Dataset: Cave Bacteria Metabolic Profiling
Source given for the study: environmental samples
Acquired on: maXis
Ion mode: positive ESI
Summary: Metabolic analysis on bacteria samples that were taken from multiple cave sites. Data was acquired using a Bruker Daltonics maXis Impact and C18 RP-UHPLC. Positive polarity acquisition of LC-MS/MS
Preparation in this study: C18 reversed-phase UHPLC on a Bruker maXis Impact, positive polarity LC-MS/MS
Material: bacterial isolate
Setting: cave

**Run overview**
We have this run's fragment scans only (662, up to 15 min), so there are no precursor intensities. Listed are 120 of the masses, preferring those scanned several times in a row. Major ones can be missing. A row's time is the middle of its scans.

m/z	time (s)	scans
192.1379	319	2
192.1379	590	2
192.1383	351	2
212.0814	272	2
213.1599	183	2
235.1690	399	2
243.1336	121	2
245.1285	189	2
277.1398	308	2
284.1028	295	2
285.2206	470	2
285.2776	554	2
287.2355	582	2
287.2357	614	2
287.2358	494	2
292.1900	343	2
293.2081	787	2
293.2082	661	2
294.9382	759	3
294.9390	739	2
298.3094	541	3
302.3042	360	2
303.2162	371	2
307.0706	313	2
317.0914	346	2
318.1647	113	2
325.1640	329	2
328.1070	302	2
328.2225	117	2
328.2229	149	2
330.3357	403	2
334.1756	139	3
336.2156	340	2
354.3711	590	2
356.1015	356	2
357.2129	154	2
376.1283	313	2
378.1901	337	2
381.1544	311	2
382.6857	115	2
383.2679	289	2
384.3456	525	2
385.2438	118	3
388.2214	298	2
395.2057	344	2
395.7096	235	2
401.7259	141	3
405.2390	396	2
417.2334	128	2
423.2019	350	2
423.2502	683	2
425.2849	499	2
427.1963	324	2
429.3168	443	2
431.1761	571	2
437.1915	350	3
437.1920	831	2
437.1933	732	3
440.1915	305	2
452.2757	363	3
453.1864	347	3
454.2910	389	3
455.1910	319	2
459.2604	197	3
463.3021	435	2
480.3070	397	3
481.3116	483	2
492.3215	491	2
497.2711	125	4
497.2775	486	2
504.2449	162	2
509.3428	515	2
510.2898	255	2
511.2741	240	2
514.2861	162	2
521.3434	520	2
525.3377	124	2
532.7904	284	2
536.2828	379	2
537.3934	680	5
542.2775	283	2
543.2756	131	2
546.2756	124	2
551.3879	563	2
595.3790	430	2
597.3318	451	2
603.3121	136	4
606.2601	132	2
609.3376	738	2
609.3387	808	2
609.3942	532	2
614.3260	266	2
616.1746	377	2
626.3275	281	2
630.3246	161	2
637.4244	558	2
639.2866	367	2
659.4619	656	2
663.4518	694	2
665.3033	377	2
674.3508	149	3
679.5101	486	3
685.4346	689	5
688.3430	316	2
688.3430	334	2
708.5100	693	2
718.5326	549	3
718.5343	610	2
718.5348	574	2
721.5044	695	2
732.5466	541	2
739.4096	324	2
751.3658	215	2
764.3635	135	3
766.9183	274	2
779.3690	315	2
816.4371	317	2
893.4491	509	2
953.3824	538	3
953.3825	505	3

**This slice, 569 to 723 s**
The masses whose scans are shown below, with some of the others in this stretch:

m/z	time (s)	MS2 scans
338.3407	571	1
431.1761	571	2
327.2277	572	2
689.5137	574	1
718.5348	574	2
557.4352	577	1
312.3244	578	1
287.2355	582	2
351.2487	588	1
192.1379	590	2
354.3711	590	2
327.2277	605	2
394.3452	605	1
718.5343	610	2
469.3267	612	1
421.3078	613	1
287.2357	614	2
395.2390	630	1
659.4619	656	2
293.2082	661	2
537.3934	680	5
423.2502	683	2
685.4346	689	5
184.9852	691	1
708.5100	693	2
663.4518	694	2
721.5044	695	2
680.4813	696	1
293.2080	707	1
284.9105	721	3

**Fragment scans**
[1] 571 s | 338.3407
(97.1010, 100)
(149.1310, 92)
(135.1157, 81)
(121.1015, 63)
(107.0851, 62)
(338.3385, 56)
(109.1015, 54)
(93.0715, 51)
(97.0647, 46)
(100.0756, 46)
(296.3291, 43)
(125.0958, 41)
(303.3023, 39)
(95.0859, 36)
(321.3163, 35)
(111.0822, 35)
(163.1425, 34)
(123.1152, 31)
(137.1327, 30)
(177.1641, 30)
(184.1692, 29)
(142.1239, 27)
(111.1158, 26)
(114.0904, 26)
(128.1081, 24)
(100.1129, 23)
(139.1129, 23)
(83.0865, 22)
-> C22H43NO, [M+H]+: FA 22:1 amide or an isomer (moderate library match). The chain is known only by its carbons and double bonds. Class: fatty acid amide.
Peaks:
83.0865 = C6H11+
93.0715 = C7H9+
95.0859 = C7H11+
97.0647 = C6H9O+
97.1010 = C7H13+
100.0756 = C5H10NO+
107.0851 = C8H11+
109.1015 = C8H13+
111.0822 = C7H11O+
111.1158 = C8H15+
114.0904 = C6H12NO+
121.1015 = C9H13+
123.1152 = C9H15+
125.0958 = C8H13O+
128.1081 = C7H14NO+
135.1157 = C10H15+
137.1327 = C10H17+
139.1129 = C9H15O+
142.1239 = C8H16NO+
149.1310 = C11H17+
177.1641 = C13H21+
184.1692 = C11H22NO+
303.3023 = C22H39+ loss of H2O + NH3
321.3163 = C22H41O+ loss of NH3
338.3385 = precursor

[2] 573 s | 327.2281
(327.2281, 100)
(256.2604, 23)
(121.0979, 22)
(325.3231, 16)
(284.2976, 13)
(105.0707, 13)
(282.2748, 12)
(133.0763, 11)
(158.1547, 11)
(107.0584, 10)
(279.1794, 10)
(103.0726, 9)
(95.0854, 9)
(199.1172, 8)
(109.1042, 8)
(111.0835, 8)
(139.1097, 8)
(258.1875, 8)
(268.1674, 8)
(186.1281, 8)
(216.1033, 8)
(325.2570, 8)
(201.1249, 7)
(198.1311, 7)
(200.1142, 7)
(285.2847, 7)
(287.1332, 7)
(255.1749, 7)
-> Tentative composition C20H32NaO2+. Another ion of the same compound would help confirm this.

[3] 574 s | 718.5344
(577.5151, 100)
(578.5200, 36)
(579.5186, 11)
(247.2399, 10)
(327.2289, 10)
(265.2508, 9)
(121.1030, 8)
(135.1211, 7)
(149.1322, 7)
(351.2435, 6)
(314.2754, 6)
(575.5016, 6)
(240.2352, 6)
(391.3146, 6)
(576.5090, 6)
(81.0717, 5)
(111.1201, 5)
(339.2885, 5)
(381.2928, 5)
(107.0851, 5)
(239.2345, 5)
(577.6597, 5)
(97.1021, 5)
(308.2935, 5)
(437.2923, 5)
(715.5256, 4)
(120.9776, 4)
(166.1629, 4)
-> PE 34:1, C39H76NO8P, [M+H]+; phosphatidylethanolamine by its class-specific fragments.
Peaks:
81.0717 = C6H9+
97.1021 = C7H13+
107.0851 = C8H11+
121.1030 = C9H13+
149.1322 = C11H17+
239.2345 = C16H31O+
240.2352 = C15H30NO+
247.2399 = C18H31+
265.2508 = C18H33O+
308.2935 = C20H38NO+
339.2885 = C21H39O3+
576.5090 = C33H71NO4P+

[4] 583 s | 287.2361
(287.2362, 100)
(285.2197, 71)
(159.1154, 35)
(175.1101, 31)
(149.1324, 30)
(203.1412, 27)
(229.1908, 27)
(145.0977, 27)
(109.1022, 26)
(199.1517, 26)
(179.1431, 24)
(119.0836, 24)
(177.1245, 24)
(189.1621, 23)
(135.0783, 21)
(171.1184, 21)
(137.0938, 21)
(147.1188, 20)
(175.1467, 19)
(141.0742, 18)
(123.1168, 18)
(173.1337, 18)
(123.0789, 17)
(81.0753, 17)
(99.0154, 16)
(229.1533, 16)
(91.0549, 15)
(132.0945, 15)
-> Tentative composition C20H31O+.

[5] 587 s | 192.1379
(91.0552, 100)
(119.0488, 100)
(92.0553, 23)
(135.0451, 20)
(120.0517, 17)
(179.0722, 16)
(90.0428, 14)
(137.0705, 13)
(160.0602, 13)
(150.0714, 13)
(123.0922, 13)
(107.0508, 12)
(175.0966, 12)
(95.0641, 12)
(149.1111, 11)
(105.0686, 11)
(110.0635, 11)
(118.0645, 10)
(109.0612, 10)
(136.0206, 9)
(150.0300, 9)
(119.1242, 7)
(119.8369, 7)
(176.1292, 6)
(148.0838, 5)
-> [M+H]+ of C12H17NO; a weak lead is DEET, CCN(CC)C(=O)c1cccc(C)c1 or something close to it. (p = 0.59). Class: Benzene and substituted derivatives. This scan alone may not settle the call.
Peaks:
91.0552 = C7H7+
105.0686 = C8H9+ loss of C4H9NO
107.0508 = C7H7O+ loss of C5H11N
118.0645 = C8H8N+ loss of C4H10O
119.0488 = C8H7O+ loss of C4H11N
Possible structures for C12H17NO [M+H]+ (probability):
DEET, CCN(CC)C(=O)c1cccc(C)c1 (39%)
N,N-diethyl-4-methylbenzamide, CCN(CC)C(=O)c1ccc(C)cc1 (3%)
not listed (58%)

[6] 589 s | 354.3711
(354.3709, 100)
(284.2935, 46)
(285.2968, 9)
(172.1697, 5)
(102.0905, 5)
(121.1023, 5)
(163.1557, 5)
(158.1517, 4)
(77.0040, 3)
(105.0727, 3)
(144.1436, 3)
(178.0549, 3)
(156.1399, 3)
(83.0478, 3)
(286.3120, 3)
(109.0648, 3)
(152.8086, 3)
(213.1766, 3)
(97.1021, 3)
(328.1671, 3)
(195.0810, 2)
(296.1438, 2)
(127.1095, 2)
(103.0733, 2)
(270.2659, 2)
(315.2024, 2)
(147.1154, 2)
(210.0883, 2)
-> Likely formula C23H47NO ([M+H]+, ion C23H48NO+). (p = 0.82).
Peaks:
83.0478 = C5H7O+
97.1021 = C7H13+
102.0905 = C5H12NO+
121.1023 = C9H13+
156.1399 = C9H18NO+
172.1697 = C10H22NO+
284.2935 = C18H38NO+ loss of C5H10
286.3120 = C18H40NO+ loss of C5H8
354.3709 = precursor
Possible structures for C23H47NO [M+H]+ (probability):
amylamine-C18:0, CCCCCCCCCCCCCCCCCC(=O)NCCCCC (9%)
N-(3-methylbutyl)octadecanamide, CCCCCCCCCCCCCCCCCC(=O)NCCC(C)C (7%)
not listed (84%)

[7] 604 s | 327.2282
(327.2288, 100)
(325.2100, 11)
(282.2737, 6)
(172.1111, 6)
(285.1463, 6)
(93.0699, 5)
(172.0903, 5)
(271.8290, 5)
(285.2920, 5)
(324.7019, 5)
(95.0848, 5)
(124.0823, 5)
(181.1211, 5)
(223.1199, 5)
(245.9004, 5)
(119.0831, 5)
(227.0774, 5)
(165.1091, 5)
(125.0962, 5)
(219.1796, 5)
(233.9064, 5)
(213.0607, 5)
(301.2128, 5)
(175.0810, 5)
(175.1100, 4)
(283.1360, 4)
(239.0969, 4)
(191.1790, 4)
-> Tentative composition C20H32NaO2+. Another ion of the same compound would help confirm this.

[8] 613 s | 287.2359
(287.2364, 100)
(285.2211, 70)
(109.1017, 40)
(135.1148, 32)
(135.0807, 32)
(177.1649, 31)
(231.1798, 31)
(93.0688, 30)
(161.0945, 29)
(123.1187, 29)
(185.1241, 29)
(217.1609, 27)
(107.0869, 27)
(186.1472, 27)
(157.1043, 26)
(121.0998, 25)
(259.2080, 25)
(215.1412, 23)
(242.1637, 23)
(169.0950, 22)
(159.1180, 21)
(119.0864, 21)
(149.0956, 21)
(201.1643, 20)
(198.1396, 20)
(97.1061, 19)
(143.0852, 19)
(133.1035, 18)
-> Tentative composition C20H31O+.

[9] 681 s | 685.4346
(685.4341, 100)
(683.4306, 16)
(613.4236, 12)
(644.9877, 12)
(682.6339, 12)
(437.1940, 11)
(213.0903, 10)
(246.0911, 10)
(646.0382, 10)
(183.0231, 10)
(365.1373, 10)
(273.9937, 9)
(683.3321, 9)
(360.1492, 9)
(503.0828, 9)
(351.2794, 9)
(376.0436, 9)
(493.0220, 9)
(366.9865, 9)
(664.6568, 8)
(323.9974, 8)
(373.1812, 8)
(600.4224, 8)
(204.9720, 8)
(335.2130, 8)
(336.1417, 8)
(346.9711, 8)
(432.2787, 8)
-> Tentative composition C42H63NaO4P+. Another ion of the same compound would help confirm this.

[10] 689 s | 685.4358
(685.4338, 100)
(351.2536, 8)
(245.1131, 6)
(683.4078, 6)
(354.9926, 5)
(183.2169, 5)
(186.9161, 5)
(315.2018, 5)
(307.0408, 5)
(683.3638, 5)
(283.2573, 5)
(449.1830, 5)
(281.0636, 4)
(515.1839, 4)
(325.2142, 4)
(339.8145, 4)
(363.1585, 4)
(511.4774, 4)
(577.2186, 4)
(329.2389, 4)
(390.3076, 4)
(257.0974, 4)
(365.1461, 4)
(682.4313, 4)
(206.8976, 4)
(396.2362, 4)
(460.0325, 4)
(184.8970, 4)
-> Tentative composition C42H63NaO4P+. Another ion of the same compound would help confirm this.

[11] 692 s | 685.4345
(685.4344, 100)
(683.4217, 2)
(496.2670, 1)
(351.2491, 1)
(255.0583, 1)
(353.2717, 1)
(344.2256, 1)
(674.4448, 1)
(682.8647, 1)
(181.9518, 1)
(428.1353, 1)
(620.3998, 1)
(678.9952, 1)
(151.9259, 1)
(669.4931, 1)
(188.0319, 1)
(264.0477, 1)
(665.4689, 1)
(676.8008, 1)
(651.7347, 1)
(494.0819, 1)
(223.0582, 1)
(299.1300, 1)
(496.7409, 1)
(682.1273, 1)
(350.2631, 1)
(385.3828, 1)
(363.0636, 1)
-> Tentative composition C42H63NaO4P+. Another ion of the same compound would help confirm this.

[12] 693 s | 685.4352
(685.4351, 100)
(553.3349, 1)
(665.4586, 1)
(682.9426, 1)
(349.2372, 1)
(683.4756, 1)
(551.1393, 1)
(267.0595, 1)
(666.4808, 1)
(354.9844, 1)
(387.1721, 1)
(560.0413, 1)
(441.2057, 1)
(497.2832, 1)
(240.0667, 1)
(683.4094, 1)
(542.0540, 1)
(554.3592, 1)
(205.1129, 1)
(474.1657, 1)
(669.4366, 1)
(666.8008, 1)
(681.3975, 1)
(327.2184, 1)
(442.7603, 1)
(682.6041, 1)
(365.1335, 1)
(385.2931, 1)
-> Composition C42H63NaO4P+; not identified further. Another ion of the same compound would help confirm this.

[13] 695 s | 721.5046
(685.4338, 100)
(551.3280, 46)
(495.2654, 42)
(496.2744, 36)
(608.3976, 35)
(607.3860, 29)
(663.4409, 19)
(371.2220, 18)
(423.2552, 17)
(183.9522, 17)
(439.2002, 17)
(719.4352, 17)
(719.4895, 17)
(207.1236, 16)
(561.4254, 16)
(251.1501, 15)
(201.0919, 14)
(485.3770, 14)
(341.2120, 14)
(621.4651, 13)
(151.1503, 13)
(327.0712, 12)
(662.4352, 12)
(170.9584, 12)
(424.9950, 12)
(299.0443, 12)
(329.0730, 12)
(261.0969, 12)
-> Tentative composition C44H70N2O4P+. Another ion of the same compound would help confirm this.

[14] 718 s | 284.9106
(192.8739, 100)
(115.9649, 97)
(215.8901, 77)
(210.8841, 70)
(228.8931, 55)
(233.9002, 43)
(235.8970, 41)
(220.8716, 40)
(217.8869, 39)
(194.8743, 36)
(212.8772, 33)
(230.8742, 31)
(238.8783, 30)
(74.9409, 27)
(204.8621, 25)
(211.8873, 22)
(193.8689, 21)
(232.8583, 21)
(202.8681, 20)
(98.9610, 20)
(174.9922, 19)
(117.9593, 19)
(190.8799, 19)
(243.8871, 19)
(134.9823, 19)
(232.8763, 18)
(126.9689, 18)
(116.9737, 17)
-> Likely inorganic or metal-containing ion. (p = 0.80)

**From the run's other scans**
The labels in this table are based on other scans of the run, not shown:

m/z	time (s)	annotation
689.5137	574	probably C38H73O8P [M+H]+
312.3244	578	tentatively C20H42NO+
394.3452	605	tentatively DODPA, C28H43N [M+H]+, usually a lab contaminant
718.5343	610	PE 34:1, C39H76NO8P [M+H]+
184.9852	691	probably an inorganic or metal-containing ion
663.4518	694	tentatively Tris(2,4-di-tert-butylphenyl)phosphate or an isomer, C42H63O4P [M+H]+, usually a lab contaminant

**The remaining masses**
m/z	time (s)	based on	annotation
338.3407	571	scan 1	tentatively FA 22:1 amide or an isomer, C22H43NO [M+H]+, usually a lab contaminant
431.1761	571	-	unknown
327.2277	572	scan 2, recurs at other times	tentatively C20H32NaO2+ (perhaps background, or a peak's tail)
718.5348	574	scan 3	PE 34:1, C39H76NO8P [M+H]+
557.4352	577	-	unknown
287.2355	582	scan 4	tentatively C20H31O+
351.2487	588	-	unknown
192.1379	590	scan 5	tentatively DEET or an isomer, C12H17NO [M+H]+
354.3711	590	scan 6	probably C23H47NO [M+H]+
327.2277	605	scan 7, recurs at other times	tentatively C20H32NaO2+ (perhaps background, or a peak's tail)
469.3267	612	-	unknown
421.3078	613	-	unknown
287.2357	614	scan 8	tentatively C20H31O+
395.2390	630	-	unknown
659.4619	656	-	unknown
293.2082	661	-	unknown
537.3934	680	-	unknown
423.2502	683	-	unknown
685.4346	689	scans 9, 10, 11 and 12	tentatively C42H63NaO4P+
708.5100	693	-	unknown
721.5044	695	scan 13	tentatively C44H70N2O4P+
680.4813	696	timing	probably [M+NH4]+ of the molecule that gives 663.4518 (tentatively Tris(2,4-di-tert-butylphenyl)phosphate or an isomer), usually a lab contaminant
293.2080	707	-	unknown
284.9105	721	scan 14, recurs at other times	probably an inorganic or metal-containing ion (perhaps background, or a peak's tail)

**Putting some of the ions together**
- At 694 s, 2 masses probably come from one molecule, tentatively Tris(2,4-di-tert-butylphenyl)phosphate or an isomer (C42H63O4P), usually a lab contaminant: 663.4518 [M+H]+ and 680.4813 [M+NH4]+.